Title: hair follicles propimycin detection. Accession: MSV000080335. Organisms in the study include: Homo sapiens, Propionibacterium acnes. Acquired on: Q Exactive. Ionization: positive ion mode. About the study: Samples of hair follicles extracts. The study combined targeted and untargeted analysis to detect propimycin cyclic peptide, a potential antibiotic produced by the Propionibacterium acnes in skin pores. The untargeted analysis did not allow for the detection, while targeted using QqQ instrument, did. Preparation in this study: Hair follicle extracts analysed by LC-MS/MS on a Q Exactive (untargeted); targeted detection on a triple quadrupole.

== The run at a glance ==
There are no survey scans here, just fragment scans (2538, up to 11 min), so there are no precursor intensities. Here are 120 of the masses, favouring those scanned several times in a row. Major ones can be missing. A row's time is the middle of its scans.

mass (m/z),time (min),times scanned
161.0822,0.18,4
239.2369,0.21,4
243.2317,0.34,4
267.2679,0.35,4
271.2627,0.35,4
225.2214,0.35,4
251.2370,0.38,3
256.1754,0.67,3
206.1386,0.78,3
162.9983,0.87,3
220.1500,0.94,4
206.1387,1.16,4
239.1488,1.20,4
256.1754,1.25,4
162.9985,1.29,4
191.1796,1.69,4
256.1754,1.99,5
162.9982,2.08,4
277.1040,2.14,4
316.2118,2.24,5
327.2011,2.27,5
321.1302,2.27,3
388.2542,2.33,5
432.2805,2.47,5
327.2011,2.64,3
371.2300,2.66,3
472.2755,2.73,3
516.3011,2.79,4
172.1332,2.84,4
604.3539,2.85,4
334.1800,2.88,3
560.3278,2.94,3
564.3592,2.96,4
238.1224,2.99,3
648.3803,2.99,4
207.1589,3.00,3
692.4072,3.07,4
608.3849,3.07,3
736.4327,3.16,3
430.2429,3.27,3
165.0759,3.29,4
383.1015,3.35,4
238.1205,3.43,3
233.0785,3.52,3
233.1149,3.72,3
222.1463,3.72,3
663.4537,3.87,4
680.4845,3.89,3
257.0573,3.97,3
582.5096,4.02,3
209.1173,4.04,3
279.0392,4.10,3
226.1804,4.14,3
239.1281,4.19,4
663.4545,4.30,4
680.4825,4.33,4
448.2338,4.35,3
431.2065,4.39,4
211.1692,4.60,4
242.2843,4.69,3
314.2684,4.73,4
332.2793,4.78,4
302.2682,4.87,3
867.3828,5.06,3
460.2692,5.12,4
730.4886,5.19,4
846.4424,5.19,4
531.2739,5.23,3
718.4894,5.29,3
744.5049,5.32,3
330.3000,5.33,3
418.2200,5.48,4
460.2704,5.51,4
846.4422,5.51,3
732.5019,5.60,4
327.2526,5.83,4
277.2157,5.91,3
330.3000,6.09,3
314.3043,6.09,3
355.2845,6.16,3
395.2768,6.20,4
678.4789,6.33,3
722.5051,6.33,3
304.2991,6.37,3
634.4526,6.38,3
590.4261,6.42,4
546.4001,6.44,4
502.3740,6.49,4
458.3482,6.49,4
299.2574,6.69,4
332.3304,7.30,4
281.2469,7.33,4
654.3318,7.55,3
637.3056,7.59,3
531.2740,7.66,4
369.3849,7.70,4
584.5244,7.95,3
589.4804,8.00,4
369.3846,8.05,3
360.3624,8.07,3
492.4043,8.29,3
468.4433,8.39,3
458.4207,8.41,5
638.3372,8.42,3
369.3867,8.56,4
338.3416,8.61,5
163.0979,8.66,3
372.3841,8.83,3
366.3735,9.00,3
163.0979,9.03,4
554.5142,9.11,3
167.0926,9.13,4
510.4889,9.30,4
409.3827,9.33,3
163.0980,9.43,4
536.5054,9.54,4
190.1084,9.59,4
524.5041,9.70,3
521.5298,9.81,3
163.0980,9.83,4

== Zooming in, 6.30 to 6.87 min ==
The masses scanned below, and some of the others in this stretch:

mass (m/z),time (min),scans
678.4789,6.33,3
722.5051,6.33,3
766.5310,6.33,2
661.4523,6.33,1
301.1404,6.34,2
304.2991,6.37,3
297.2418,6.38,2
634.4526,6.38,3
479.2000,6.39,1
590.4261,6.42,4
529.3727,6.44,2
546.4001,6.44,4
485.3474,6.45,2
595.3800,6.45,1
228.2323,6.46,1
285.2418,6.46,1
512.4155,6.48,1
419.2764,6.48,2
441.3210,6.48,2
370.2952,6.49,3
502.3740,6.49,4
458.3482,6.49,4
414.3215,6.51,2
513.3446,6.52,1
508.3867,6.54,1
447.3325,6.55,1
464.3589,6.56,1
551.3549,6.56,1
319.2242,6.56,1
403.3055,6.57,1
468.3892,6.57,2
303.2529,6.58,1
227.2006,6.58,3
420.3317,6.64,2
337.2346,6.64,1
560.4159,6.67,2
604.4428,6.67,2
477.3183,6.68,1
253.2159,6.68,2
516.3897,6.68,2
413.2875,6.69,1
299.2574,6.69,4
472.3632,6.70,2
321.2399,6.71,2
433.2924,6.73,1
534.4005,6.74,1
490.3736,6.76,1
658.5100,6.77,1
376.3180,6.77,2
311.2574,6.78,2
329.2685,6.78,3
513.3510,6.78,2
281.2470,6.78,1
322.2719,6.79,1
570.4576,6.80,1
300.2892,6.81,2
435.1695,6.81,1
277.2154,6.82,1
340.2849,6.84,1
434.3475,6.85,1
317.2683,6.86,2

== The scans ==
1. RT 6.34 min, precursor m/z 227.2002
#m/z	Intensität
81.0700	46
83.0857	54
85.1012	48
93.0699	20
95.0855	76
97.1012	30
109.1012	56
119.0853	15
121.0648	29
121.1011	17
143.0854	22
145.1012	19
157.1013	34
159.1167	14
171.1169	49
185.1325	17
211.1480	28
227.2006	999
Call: Likely formula C14H26O2 ([M+H]+, ion C14H27O2+).

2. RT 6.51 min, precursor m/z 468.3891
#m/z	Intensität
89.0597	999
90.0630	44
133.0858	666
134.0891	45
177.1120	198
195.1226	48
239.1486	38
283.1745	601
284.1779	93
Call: Likely formula C24H50O7 ([M+NH4]+, ion C24H54NO7+).
Structure candidates for C24H50O7 [M+NH4]+, most likely first:
Hexaethylene glycol monododecyl ether, CCCCCCCCCCCCOCCOCCOCCOCCOCCOCCO 36%
CCCCCCCCCCC(C)OCCOCCOCCOCCOCCOCCO (in silico) 5%
not listed 59%

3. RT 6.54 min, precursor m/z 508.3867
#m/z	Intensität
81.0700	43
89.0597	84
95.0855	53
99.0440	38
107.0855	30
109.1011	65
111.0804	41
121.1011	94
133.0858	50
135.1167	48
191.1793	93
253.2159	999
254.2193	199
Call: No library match. Tentative formulas, best first: C26H54NO8+ 0.11; C30H51N3NaO2+ 0.08. Small ions: 109.1011 C8H13+, 95.0855 C7H11+, 89.0597 C4H9O2+.

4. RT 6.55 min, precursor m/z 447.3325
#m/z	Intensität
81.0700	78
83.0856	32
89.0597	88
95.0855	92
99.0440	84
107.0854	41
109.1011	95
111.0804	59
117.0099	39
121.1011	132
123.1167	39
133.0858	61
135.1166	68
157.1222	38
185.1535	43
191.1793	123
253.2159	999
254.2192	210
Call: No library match. Tentative formulas, best first: C24H47O7+ 0.56; C25H51O2S2+ 0.14. The first would be C24H46O7 as [M+H]+. Small ions: 109.1011 C8H13+, 95.0855 C7H11+, 89.0597 C4H9O2+, 81.0700 C6H9+.

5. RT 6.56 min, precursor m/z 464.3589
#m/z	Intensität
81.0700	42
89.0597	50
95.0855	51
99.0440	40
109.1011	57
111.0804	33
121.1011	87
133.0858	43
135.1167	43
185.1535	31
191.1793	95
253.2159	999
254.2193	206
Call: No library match. Tentative formulas, best first: C24H50NO7+ 0.58. The first would be C24H46O7 as [M+NH4]+. Small ions: 109.1011 C8H13+, 95.0855 C7H11+.

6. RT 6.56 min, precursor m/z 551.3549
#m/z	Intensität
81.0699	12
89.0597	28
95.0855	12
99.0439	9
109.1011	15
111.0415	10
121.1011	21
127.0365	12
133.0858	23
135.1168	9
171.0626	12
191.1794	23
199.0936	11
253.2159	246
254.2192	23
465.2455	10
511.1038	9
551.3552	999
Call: [M+Na]+ of C29H52O8; a weak lead is CCCCCCCCCc1ccc(OCCOCCOCCOCCOCCOCCOCCO)cc1 or something close to it. This ion alone may not settle the call.

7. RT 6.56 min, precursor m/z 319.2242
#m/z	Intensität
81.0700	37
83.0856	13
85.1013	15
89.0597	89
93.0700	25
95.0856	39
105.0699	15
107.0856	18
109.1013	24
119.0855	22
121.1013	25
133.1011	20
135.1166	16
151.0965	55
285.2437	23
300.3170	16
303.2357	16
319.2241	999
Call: Best ion formula, uncertain: C18H32NaO3+.

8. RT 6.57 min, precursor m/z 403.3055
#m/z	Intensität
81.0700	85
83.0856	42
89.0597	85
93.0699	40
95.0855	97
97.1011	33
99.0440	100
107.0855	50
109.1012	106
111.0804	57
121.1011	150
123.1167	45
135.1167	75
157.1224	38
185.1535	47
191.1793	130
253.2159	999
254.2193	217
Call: Likely formula C22H42O6 ([M+H]+, ion C22H43O6+).

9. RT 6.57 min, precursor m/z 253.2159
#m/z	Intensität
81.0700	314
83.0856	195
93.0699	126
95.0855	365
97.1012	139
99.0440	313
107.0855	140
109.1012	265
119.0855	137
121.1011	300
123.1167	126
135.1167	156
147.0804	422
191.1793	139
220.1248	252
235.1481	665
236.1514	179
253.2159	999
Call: Best ion formula, uncertain: C16H29O2+.

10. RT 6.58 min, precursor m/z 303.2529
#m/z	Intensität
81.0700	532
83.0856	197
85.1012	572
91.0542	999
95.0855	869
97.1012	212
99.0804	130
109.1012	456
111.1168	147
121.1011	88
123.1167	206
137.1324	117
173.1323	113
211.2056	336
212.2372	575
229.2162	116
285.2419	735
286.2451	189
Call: Probably MG 14:0, C17H34O4, as [M+H]+.

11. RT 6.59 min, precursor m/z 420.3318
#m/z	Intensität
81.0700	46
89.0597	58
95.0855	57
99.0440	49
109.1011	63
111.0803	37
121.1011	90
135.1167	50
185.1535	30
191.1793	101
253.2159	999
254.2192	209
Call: Appears at about the same time as scan 8, and together they fit one molecule, C22H42O6, as [M+H]+ there and [M+NH4]+ here. The ion is then C22H46NO6+.

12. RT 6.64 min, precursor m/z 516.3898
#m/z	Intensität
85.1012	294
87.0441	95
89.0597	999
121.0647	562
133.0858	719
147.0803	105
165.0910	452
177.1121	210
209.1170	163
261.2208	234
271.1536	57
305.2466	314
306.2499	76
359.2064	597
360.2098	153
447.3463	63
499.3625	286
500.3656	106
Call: [M+NH4]+ of C28H50O7; a weak lead is CCCCCCCCCCc1ccc(OCCOCCOCCOCCOCCOCCO)cc1 or something close to it.
Structure candidates for C28H50O7 [M+NH4]+, most likely first:
CCCCCCCCCCc1ccc(OCCOCCOCCOCCOCCOCCO)cc1 30%
CCCCCCCC(C)(C)c1ccc(OCCOCCOCCOCCOCCOCCO)cc1 (in silico) 3%
not listed 67%

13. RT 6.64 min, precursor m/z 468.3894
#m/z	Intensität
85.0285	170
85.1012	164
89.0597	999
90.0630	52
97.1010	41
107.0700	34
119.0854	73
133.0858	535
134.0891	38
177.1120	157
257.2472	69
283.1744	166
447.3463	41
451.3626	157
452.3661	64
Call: Likely formula C24H50O7 ([M+NH4]+, ion C24H54NO7+).
Structure candidates for C24H50O7 [M+NH4]+, most likely first:
Hexaethylene glycol monododecyl ether, CCCCCCCCCCCCOCCOCCOCCOCCOCCOCCO 34%
CCCCCCCCCCC(C)OCCOCCOCCOCCOCCOCCO (in silico) 5%
not listed 61%

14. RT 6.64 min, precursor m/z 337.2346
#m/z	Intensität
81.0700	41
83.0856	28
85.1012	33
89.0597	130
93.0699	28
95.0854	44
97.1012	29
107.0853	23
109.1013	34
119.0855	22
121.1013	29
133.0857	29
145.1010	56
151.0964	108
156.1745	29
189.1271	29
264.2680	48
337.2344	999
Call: Best ion formula, uncertain: C18H34NaO4+. This spectrum alone may not be enough to confirm it.

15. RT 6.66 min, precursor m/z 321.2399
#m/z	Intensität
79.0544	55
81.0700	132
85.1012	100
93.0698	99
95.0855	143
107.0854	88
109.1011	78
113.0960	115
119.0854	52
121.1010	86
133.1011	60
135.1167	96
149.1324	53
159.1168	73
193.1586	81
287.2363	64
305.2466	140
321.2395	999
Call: Best ion formula, uncertain: C18H34NaO3+.

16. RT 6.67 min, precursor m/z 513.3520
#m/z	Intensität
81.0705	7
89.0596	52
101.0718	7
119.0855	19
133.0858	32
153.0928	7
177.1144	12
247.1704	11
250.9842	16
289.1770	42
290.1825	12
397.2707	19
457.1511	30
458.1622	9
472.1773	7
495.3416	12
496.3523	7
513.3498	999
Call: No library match. Tentative formulas, best first: C27H49N2O7+ 0.35. Neutral losses: H2O to 495.3416. Small ions: 119.0855 C9H11+, 101.0718 C4H9N2O+, 89.0596 C4H9O2+, 81.0705 C6H9+. Possible markers: 89.0596 (polyethylene glycol unit).

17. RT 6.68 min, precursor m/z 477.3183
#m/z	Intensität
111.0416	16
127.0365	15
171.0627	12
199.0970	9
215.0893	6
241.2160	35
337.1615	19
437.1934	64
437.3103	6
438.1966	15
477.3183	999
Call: Likely formula C26H46O6 ([M+Na]+, ion C26H46NaO6+). Likely class: Benzene and substituted derivatives.

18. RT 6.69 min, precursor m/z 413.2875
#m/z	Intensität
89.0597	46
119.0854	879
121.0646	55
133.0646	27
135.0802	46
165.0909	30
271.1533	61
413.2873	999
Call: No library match. Tentative formulas, best first: C23H41O6+ 0.32. Small ions: 119.0854 C9H11+, 89.0597 C4H9O2+.

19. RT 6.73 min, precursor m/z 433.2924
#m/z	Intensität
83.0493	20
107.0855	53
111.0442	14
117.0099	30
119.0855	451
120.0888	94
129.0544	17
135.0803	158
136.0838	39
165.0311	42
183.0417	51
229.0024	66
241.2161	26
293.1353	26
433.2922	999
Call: Likely formula C24H42O5 ([M+Na]+, ion C24H42NaO5+). This ion alone may not settle the call.

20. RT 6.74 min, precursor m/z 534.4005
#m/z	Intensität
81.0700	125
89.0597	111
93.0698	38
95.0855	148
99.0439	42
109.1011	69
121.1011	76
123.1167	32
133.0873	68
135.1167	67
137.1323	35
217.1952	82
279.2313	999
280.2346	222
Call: Best ion formula, uncertain: C28H56NO8+. This ion alone may not settle the call.

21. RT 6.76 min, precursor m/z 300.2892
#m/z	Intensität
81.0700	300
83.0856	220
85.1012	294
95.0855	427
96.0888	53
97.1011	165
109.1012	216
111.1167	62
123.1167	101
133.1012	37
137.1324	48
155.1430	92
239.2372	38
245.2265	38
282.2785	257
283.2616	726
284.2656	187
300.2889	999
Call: Likely Palmitoylethanolamide, CCCCCCCCCCCCCCCC(=O)NCCO or a close isomer (C18H37NO2, [M+H]+).

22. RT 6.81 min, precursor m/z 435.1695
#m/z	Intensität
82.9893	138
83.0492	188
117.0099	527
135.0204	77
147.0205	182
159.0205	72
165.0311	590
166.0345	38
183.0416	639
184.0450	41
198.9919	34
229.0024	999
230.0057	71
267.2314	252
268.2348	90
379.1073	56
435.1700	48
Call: Likely formula C19H32O7P2 ([M+H]+, ion C19H33O7P2+). Likely class: Benzene and substituted derivatives.
Structure candidates for C19H32O7P2 [M+H]+, most likely first:
CC(C)(C)c1ccc(OP2OCC(CO)(COP(O)O)CO2)c(C(C)(C)C)c1 (in silico) 20%
not listed 80%

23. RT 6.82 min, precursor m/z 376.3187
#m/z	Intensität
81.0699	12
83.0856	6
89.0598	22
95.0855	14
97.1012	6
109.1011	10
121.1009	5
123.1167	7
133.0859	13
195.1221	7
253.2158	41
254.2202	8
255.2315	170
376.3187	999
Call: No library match. Tentative formulas, best first: C24H42NO2+ 0.27. Small ions: 109.1011 C8H13+, 95.0855 C7H11+, 89.0598 C4H9O2+, 81.0699 C6H9+.

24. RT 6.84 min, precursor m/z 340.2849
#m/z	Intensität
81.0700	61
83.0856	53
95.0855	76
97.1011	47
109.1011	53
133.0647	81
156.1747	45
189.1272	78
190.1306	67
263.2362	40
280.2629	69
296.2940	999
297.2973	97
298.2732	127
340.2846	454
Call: The ion is C20H38NO3+.

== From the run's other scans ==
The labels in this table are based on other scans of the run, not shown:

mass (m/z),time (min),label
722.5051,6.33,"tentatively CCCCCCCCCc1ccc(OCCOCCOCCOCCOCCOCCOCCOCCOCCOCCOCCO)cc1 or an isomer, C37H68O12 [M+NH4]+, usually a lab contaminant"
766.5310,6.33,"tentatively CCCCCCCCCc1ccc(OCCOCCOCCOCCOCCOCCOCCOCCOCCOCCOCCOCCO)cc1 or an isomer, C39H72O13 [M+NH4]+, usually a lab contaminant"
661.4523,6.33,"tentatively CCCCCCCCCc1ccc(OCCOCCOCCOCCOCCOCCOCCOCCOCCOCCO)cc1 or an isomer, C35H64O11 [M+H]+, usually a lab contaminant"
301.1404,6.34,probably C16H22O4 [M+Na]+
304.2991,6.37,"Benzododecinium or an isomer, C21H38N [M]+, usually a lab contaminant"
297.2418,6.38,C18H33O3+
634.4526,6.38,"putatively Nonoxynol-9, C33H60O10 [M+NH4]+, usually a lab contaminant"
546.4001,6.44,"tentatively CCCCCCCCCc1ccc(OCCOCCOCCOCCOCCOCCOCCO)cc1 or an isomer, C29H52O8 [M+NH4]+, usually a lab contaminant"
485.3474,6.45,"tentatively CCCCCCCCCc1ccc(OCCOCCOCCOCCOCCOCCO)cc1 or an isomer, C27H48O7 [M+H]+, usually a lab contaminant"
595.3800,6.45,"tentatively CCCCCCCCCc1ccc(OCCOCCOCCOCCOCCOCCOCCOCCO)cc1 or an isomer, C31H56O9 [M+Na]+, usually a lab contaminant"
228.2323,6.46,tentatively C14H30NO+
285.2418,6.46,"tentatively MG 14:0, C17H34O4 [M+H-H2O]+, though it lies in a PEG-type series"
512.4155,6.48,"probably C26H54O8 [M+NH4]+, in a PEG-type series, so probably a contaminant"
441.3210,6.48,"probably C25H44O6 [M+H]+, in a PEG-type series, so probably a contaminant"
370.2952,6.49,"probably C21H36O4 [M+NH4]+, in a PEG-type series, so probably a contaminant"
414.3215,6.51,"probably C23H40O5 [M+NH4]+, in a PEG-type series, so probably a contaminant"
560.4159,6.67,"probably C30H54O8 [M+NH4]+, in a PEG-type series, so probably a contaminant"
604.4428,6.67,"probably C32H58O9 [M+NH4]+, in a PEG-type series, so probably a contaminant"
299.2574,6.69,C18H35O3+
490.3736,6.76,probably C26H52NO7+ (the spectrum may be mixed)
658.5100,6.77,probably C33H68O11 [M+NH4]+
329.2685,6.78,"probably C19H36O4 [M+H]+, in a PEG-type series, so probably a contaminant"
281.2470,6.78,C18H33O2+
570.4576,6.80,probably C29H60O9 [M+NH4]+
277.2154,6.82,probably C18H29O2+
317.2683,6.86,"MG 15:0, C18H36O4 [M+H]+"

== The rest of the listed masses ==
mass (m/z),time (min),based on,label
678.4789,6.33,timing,"probably [M+NH4]+ of the molecule that gives 661.4523 (C35H64O11), usually a lab contaminant"
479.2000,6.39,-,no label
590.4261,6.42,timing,"probably [M+NH4]+ of the molecule that gives 595.3800 (tentatively CCCCCCCCCc1ccc(OCCOCCOCCOCCOCCOCCOCCOCCO)cc1 or an isomer), usually a lab contaminant"
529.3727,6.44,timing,"probably [M+H]+ of the molecule that gives 546.4001 (tentatively CCCCCCCCCc1ccc(OCCOCCOCCOCCOCCOCCOCCO)cc1 or an isomer), usually a lab contaminant"
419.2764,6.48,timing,"probably [M+Na]+ of the molecule that gives 414.3215 (C23H40O5), in a PEG-type series, so probably a contaminant"
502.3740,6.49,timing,"probably [M+NH4]+ of the molecule that gives 485.3474 (tentatively CCCCCCCCCc1ccc(OCCOCCOCCOCCOCCOCCO)cc1 or an isomer), usually a lab contaminant"
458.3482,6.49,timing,"probably [M+NH4]+ of the molecule that gives 441.3210 (C25H44O6), in a PEG-type series, so probably a contaminant"
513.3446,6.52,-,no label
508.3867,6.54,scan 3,no label
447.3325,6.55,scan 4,no label
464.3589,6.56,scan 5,no label
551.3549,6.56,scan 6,"tentatively CCCCCCCCCc1ccc(OCCOCCOCCOCCOCCOCCOCCO)cc1 or an isomer, C29H52O8 [M+Na]+, usually a lab contaminant"
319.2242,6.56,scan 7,tentatively C18H32NaO3+
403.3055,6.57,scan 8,probably C22H42O6 [M+H]+
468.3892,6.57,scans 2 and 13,"probably C24H50O7 [M+NH4]+, in a PEG-type series, so probably a contaminant"
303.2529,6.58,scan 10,"likely MG 14:0, C17H34O4 [M+H]+"
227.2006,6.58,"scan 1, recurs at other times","probably C14H26O2 [M+H]+ (perhaps background, or a peak's tail)"
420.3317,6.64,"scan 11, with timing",probably [M+NH4]+ of the molecule that gives 403.3055 (C22H42O6)
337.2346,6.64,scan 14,tentatively C18H34NaO4+
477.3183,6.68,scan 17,probably C26H46O6 [M+Na]+
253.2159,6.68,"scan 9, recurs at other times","tentatively C16H29O2+ (perhaps background, or a peak's tail)"
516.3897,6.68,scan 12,"tentatively CCCCCCCCCCc1ccc(OCCOCCOCCOCCOCCOCCO)cc1 or an isomer, C28H50O7 [M+NH4]+, usually a lab contaminant"
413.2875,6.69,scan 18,no label
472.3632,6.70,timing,probably [M+NH4]+ of the molecule that gives 477.3183 (C26H46O6)
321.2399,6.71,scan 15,tentatively C18H34NaO3+
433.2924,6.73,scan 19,probably C24H42O5 [M+Na]+
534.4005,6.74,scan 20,tentatively C28H56NO8+
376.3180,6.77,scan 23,no label
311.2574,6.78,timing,"probably [M+H-H2O]+ of the molecule that gives 329.2685 (C19H36O4), in a PEG-type series, so probably a contaminant"
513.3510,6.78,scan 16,no label
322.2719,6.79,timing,probably [M+Na]+ of the molecule that gives 300.2892 (likely Palmitoylethanolamide or an isomer)
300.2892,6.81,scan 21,"likely Palmitoylethanolamide or an isomer, C18H37NO2 [M+H]+"
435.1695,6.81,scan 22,probably C19H32O7P2 [M+H]+
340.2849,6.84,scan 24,C20H38NO3+
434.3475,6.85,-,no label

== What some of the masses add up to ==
- At 6.33 min, 2 masses probably come from one molecule, tentatively CCCCCCCCCc1ccc(OCCOCCOCCOCCOCCOCCOCCOCCOCCOCCO)cc1 or an isomer (C35H64O11), usually a lab contaminant: 661.4523 [M+H]+ and 678.4789 [M+NH4]+.
- At 6.44 min, 2 masses probably come from one molecule, tentatively CCCCCCCCCc1ccc(OCCOCCOCCOCCOCCOCCOCCO)cc1 or an isomer (C29H52O8), usually a lab contaminant: 546.4001 [M+NH4]+ and 529.3727 [M+H]+.
- At 6.45 min, 2 masses probably come from one molecule, tentatively CCCCCCCCCc1ccc(OCCOCCOCCOCCOCCOCCO)cc1 or an isomer (C27H48O7), usually a lab contaminant: 485.3474 [M+H]+ and 502.3740 [M+NH4]+.
- At 6.45 min, 2 masses probably come from one molecule, tentatively CCCCCCCCCc1ccc(OCCOCCOCCOCCOCCOCCOCCOCCO)cc1 or an isomer (C31H56O9), usually a lab contaminant: 595.3800 [M+Na]+ and 590.4261 [M+NH4]+.
- At 6.48 min, 2 masses probably come from one molecule, C25H44O6, in a PEG-type series, so probably a contaminant: 441.3210 [M+H]+ and 458.3482 [M+NH4]+.
- At 6.51 min, 2 masses probably come from one molecule, C23H40O5, in a PEG-type series, so probably a contaminant: 414.3215 [M+NH4]+ and 419.2764 [M+Na]+.
- At 6.57 min, 2 masses probably come from one molecule, C22H42O6: 403.3055 [M+H]+ and 420.3317 [M+NH4]+.
- At 6.68 min, 2 masses probably come from one molecule, C26H46O6: 477.3183 [M+Na]+ and 472.3632 [M+NH4]+.
- At 6.78 min, 2 masses probably come from one molecule, C19H36O4, in a PEG-type series, so probably a contaminant: 329.2685 [M+H]+ and 311.2574 [M+H-H2O]+.
- At 6.81 min, 2 masses probably come from one molecule, likely Palmitoylethanolamide or an isomer (C18H37NO2): 300.2892 [M+H]+ and 322.2719 [M+Na]+.